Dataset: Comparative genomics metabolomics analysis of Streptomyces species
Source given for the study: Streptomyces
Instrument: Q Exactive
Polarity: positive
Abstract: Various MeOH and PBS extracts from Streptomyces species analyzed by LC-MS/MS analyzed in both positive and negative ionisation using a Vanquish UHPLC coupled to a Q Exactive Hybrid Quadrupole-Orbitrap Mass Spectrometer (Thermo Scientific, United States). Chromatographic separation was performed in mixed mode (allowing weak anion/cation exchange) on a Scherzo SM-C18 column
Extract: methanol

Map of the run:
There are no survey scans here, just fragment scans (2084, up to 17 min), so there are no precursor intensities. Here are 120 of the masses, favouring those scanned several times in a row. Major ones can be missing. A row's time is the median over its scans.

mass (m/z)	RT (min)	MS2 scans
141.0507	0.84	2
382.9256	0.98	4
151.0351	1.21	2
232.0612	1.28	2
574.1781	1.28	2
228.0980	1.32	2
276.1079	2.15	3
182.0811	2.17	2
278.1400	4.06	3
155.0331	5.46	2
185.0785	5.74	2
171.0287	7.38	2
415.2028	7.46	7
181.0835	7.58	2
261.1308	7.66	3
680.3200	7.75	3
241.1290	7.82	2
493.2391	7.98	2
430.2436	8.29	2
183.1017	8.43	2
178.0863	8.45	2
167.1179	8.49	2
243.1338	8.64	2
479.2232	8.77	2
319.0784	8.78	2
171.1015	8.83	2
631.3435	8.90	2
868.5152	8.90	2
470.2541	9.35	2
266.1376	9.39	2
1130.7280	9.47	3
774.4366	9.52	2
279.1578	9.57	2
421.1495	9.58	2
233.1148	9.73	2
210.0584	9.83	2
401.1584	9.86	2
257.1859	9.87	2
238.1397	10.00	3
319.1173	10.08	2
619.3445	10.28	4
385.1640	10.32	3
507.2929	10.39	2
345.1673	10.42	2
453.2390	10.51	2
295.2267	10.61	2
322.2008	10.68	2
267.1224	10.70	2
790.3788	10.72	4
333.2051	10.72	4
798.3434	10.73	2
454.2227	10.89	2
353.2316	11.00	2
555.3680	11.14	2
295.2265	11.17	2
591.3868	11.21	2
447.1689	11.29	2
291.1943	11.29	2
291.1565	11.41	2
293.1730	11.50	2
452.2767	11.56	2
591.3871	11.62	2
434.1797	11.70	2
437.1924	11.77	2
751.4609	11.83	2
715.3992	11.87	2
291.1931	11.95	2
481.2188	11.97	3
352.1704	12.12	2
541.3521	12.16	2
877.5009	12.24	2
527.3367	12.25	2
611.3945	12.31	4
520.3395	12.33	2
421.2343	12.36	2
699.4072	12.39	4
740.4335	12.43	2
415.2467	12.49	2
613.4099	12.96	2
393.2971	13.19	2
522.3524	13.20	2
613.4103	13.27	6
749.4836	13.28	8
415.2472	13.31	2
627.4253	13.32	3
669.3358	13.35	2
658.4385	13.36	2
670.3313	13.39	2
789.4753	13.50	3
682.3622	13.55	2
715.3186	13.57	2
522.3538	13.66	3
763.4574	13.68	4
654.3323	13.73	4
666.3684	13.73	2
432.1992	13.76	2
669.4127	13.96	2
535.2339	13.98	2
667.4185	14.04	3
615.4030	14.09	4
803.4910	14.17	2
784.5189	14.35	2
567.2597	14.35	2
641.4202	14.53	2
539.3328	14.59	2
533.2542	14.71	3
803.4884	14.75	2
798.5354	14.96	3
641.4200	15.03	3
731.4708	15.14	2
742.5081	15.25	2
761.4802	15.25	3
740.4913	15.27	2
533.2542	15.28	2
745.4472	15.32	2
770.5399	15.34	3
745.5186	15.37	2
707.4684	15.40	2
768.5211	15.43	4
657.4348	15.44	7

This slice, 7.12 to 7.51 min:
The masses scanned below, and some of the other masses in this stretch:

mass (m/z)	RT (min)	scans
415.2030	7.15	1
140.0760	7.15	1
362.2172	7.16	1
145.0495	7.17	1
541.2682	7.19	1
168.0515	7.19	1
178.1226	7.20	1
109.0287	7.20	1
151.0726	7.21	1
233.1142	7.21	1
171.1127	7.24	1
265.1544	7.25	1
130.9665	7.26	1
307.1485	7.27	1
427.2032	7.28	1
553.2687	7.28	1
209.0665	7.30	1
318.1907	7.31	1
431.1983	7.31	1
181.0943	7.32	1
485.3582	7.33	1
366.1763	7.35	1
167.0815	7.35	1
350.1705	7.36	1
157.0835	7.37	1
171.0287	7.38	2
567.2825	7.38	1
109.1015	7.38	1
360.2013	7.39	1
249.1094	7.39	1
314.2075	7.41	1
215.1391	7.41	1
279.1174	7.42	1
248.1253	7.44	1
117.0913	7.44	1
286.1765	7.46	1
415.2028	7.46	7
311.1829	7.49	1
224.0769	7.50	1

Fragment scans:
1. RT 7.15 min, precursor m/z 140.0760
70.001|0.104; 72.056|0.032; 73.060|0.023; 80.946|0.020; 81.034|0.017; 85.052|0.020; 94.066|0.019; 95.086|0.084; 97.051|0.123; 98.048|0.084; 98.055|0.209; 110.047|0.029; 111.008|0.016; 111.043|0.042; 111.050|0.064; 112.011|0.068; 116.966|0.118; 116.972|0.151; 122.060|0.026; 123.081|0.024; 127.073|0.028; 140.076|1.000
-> Unassigned.

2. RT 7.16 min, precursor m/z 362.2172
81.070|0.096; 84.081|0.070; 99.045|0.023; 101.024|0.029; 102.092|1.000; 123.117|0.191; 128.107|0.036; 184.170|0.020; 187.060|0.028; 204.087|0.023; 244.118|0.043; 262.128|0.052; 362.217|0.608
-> Candidate ion formulas, none certain: C17H32NO7+, score 0.89. If C17H32NO7+: peaks explained: 262.128 C11H20NO6+, 244.118 C11H18NO5+, 123.117 C9H15+, 81.070 C6H9+.

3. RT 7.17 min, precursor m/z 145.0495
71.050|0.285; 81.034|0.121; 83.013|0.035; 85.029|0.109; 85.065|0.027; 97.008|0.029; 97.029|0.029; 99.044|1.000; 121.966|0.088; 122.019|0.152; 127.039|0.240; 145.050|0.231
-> Ion formula C6H9O4+; adduct and structure open.
Peaks:
71.050 C4H7O+
81.034 C5H5O+
85.029 C4H5O2+
99.044 C5H7O2+
127.039 C6H7O3+
145.050 C6H9O4+ (precursor)

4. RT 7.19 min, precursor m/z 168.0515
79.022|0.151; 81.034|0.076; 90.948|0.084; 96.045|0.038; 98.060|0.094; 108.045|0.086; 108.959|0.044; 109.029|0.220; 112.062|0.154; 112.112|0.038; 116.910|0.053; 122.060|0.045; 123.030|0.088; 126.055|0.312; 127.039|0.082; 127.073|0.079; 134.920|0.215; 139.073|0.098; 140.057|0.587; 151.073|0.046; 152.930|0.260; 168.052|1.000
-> Ion C5H6N5O2+, likely [M+H]+ of C5H5N5O2; structure open.

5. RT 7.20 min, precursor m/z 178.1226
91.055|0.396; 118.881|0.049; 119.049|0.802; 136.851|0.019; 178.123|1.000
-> Ion formula C11H16NO+; adduct and structure open.
Peaks:
91.055 C7H7+
119.049 C8H7O+
178.123 C11H16NO+ (precursor)

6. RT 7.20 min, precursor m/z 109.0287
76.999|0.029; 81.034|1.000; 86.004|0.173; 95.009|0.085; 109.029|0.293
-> Ion formula C6H5O2+; adduct and structure open.
Chance of each structure:
1,4-benzoquinone, O=C1C=CC(=O)C=C1 as [M+H]+ 23%
1,2-Benzoquinone, O=C1C=CC=CC1=O as [M+H]+ 15%
5-Hydroxymethyl-2-furancarboxaldehyde, O=Cc1ccc(CO)o1 as [M+H-H2O]+ 14%
Pyrogallol, Oc1cccc(O)c1O as [M+H-H2O]+ 4%
Hydroxyquinol, Oc1ccc(O)c(O)c1 as [M+H-H2O]+ 3%
not listed 41%
Peaks:
81.034 C5H5O+
109.029 C6H5O2+ (precursor)

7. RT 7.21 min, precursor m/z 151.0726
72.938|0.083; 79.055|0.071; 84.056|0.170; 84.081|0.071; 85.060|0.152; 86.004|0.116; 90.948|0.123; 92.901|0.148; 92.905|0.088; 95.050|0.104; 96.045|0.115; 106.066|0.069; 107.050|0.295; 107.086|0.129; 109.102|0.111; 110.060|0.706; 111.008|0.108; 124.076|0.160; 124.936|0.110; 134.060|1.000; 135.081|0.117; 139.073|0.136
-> Low-mass fragments fit 110.060 C6H8NO+, 107.050 C7H7O+, 106.066 C7H8N+, 96.045 C5H6NO+, 95.050 C6H7O+, 84.081 C5H10N+, 84.056 C3H6N3+.

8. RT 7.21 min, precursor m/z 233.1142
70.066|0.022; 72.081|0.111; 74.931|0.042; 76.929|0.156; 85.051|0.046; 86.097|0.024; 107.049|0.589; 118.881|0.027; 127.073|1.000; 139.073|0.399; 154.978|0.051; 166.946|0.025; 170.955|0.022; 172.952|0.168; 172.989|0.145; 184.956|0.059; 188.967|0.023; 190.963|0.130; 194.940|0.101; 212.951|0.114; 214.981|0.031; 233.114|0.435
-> Low-mass fragments fit 107.049 C7H7O+, 72.081 C4H10N+.

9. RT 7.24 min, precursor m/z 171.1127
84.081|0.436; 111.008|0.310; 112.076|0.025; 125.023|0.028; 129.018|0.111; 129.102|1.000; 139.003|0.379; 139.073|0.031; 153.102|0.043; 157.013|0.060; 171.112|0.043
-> Ion formula C8H15N2O2+; adduct and structure open. Class: Carboxylic acids and derivatives.
Chance of each structure:
N-alpha-acetyllysine, CC(=O)NC(CCCCN)C(=O)O as [M+H-H2O]+ 11%
N-(2-oxoazepan-3-yl)acetamide, CC(=O)NC1CCCCNC1=O as [M+H]+ 10%
not listed 79%
Peaks:
84.081 C5H10N+
129.102 C6H13N2O+
153.102 C8H13N2O+
171.112 C8H15N2O2+ (precursor)

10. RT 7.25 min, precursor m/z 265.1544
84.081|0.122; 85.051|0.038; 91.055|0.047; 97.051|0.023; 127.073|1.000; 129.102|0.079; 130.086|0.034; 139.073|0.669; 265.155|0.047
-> Low-mass fragments fit 129.102 C6H13N2O+, 84.081 C5H10N+.

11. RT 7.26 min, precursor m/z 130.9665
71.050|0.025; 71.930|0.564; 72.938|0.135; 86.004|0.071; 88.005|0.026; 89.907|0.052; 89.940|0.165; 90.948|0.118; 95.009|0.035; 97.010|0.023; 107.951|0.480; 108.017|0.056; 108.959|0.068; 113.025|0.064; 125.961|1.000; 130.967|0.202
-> Likely inorganic or metal-containing ion.

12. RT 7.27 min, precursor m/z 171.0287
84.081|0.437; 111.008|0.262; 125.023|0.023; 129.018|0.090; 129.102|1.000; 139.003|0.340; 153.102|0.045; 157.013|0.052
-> Mass differences fit CH4O to 139.003, C2H4O2 to 111.008. Low-mass fragments fit 129.018 C5H5O4+, 111.008 C5H3O3+.

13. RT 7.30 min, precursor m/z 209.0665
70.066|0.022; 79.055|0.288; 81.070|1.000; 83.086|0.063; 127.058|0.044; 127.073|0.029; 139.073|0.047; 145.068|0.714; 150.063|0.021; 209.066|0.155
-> Ion C8H17O2S2+, likely [M+H]+ of C8H16O2S2; structure open.
Peaks:
79.055 C6H7+
81.070 C6H9+
83.086 C6H11+
127.058 C7H11S+
145.068 C7H13OS+
209.066 C8H17O2S2+ (precursor)

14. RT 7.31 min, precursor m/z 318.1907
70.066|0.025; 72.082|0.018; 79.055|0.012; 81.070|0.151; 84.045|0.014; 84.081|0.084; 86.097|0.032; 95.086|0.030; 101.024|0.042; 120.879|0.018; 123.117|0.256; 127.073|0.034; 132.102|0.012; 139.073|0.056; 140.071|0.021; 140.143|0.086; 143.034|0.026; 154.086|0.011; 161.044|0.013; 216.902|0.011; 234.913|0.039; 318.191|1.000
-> Ion formula probably C15H28NO6+. This spectrum alone may not be enough to confirm it.
Peaks:
79.055 C6H7+
81.070 C6H9+
95.086 C7H11+
101.024 C4H5O3+
123.117 C9H15+
143.034 C6H7O4+
154.086 C8H12NO2+
161.044 C6H9O5+
318.191 C15H28NO6+ (precursor)

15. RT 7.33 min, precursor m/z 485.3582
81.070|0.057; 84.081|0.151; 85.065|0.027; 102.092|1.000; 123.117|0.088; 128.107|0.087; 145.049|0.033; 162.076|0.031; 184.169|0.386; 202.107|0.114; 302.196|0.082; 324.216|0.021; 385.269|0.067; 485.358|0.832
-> Ion C26H49N2O6+, likely [M+H]+ of C26H48N2O6; structure open.
Chance of each structure for C26H48N2O6 [M+H]+:
CC1(C)CC(OC(=O)CCC(=O)OC2CC(C)(C)N(CCO)C(C)(C)C2)CC(C)(C)N1CCO 49%
CCON1C(C)(C)CC(OC(=O)CCC(=O)OC2CC(C)(C)N(OCC)C(C)(C)C2)CC1(C)C 5%
not listed 46%
Peaks:
81.070 C6H9+
84.081 C5H10N+
102.092 C5H12NO+
123.117 C9H15+
128.107 C7H14NO+
184.169 C11H22NO+
202.107 C9H16NO4+
485.358 C26H49N2O6+ (precursor)

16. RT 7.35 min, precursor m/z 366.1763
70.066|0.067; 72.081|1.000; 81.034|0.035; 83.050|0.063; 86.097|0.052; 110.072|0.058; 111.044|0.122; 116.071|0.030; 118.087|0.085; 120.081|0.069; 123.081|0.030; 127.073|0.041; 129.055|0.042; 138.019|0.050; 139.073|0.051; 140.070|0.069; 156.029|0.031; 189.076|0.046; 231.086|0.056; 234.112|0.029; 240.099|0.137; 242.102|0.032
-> Ion formula probably C16H24N5O5+. This scan alone may not settle the call.
Peaks:
70.066 C4H8N+
72.081 C4H10N+
83.050 C5H7O+
86.097 C5H12N+
110.072 C5H8N3+
111.044 C6H7O2+
118.087 C5H12NO2+
120.081 C8H10N+
129.055 C6H9O3+
138.019 C6H4NO3+
140.070 C7H10NO2+
189.076 C8H13O5+
240.099 C10H14N3O4+

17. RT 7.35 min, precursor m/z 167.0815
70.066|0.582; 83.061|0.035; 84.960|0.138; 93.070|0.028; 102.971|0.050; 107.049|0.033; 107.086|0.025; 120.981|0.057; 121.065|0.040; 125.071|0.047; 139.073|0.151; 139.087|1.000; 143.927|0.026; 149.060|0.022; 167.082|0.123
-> Ion C8H11N2O2+, likely [M+H]+ of C8H10N2O2; structure open.
Chance of each structure for C8H10N2O2 [M+H]+:
C=C1NC(=O)C2CCCN2C1=O 19%
not listed 81%
Peaks:
70.066 C4H8N+
125.071 C6H9N2O+
139.087 C7H11N2O+
167.082 C8H11N2O2+ (precursor)

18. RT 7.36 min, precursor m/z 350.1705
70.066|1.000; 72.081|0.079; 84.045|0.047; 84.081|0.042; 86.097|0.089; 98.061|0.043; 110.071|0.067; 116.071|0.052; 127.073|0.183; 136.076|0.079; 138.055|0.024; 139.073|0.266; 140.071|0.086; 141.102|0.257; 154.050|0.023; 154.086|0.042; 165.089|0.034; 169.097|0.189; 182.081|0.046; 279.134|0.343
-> [M+H]+ of C17H23N3O5; probably Ala-Pro-Tyr, CC(N)C(=O)N1CCCC1C(=O)NC(Cc1ccc(O)cc1)C(=O)O or a near isomer.
Peaks:
70.066 C4H8N+
72.081 C4H10N+
84.045 C4H6NO+
84.081 C5H10N+
86.097 C5H12N+
98.061 C5H8NO+
110.071 C5H8N3+
116.071 C5H10NO2+
136.076 C8H10NO+
139.073 C3H11N2O4+
140.071 C7H10NO2+
141.102 C7H13N2O+
154.086 C8H12NO2+
169.097 C8H13N2O2+
182.081 C9H12NO3+
279.134 C14H19N2O4+

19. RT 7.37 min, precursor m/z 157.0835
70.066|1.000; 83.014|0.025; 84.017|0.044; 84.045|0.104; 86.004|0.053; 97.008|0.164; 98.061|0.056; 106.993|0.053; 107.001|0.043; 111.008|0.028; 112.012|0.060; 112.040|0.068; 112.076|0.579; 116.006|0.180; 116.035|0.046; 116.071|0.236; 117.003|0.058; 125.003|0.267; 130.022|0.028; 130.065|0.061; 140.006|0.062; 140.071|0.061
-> Low-mass fragments fit 116.071 C5H10NO2+, 112.076 C6H10NO+, 112.040 C5H6NO2+, 98.061 C5H8NO+, 84.045 C4H6NO+.

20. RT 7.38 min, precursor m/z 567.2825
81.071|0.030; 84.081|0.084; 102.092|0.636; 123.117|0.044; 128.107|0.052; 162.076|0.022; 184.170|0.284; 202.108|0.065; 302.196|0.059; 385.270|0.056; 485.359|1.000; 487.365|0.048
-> Low-mass fragments fit 128.107 C7H14NO+, 102.092 C5H12NO+, 84.081 C5H10N+.

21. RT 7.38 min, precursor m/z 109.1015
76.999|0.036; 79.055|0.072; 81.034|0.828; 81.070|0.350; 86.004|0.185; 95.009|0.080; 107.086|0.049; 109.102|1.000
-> Ion formula C8H13+; adduct and structure open. Possibly formed in the source.

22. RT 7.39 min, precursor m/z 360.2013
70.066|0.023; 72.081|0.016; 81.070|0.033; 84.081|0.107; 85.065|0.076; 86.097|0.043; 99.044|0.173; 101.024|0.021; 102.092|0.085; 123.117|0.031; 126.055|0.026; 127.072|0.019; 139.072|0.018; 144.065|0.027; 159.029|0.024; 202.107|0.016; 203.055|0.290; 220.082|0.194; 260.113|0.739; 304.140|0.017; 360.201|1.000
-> Ion formula probably C17H30NO7+. This spectrum alone may not be enough to confirm it.
Peaks:
81.070 C6H9+
84.081 C5H10N+
85.065 C5H9O+
86.097 C5H12N+
99.044 C5H7O2+
102.092 C5H12NO+
123.117 C9H15+
203.055 C8H11O6+
220.082 C8H14NO6+
260.113 C11H18NO6+
360.201 C17H30NO7+ (precursor)

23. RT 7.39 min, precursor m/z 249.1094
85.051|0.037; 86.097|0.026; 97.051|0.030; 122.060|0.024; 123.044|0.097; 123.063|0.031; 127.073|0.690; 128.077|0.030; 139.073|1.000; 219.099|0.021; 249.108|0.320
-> Ion formula probably C10H13N6O2+.

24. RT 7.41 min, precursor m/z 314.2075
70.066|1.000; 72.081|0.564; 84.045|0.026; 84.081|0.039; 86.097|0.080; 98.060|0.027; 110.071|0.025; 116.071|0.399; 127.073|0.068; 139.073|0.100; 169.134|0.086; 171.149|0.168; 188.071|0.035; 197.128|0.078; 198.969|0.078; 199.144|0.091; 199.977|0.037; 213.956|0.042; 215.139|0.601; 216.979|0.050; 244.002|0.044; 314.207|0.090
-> Ion C15H28N3O4+, likely [M+H]+ of C15H27N3O4; structure open.
Chance of each structure for C15H27N3O4 [M+H]+:
Val-Pro-Val, CC(C)C(N)C(=O)N1CCCC1C(=O)NC(C(=O)O)C(C)C 22%
Pro-Val-Val, CC(C)C(NC(=O)C(NC(=O)C1CCCN1)C(C)C)C(=O)O 8%
Val-Val-Pro, CC(C)C(N)C(=O)NC(C(=O)N1CCCC1C(=O)O)C(C)C 6%
not listed 64%
Peaks:
70.066 C4H8N+
72.081 C4H10N+
86.097 C5H12N+
116.071 C5H10NO2+
139.073 C3H11N2O4+
169.134 C9H17N2O+
171.149 C9H19N2O+
197.128 C10H17N2O2+
199.144 C10H19N2O2+
215.139 C10H19N2O3+
314.207 C15H28N3O4+ (precursor)

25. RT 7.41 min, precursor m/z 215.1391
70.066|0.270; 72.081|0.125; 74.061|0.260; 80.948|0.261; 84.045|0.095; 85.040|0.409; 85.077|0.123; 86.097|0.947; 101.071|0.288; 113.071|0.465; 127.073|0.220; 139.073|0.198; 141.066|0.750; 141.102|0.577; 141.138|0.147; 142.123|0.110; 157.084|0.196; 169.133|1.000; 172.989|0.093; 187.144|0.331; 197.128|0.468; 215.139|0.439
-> Ion formula C10H19N2O3+; adduct and structure open.
Peaks:
70.066 C4H8N+
72.081 C4H10N+
74.061 C3H8NO+
84.045 C4H6NO+
85.040 C3H5N2O+
85.077 C4H9N2+
86.097 C5H12N+
101.071 C4H9N2O+
113.071 C5H9N2O+
141.066 C6H9N2O2+
141.102 C7H13N2O+
141.138 C8H17N2+
142.123 C8H16NO+
169.133 C9H17N2O+
187.144 C9H19N2O2+
197.128 C10H17N2O2+
215.139 C10H19N2O3+ (precursor)

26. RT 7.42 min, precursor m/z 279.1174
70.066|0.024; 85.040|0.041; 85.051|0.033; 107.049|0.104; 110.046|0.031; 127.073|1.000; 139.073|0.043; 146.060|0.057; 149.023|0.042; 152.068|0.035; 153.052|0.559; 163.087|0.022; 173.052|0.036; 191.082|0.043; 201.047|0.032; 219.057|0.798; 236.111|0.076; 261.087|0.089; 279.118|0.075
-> Low-mass fragments fit 146.060 C9H8NO+, 107.049 C7H7O+.

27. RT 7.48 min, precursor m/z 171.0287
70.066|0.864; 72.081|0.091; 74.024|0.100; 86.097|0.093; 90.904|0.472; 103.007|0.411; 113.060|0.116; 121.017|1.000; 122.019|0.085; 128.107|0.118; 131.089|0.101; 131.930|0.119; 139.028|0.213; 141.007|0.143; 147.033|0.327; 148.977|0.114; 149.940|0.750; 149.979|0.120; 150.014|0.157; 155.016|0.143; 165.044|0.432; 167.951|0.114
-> Unassigned.

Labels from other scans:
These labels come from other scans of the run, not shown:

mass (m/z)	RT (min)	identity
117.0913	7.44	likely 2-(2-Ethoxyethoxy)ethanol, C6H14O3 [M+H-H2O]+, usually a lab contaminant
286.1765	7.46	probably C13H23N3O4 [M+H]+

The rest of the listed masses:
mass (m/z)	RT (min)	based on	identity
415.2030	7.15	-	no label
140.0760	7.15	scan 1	no label
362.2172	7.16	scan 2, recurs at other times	no label (perhaps background, or a peak's tail)
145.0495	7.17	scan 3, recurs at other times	C6H9O4+ (perhaps background, or a peak's tail)
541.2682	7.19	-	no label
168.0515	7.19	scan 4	probably C5H5N5O2 [M+H]+
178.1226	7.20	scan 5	C11H16NO+
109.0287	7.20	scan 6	C6H5O2+
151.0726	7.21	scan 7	no label
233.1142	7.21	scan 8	no label
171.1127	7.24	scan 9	C8H15N2O2+
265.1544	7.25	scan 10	no label
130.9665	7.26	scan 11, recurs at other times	probably an inorganic or metal-containing ion (perhaps background, or a peak's tail)
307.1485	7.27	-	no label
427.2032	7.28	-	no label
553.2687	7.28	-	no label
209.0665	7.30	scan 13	probably C8H16O2S2 [M+H]+
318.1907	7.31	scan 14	tentatively C15H28NO6+
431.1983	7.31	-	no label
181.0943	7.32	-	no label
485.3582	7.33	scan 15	probably C26H48N2O6 [M+H]+
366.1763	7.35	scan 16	tentatively C16H24N5O5+
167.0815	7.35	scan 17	probably C8H10N2O2 [M+H]+
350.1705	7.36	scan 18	likely Ala-Pro-Tyr or an isomer, C17H23N3O5 [M+H]+
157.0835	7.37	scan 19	no label
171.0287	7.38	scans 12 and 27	no label
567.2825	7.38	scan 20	no label
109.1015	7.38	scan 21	probably C8H13+
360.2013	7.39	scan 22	tentatively C17H30NO7+
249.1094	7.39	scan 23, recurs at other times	tentatively C10H13N6O2+ (perhaps background, or a peak's tail)
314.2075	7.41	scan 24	probably C15H27N3O4 [M+H]+
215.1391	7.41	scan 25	C10H19N2O3+
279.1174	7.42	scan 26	no label
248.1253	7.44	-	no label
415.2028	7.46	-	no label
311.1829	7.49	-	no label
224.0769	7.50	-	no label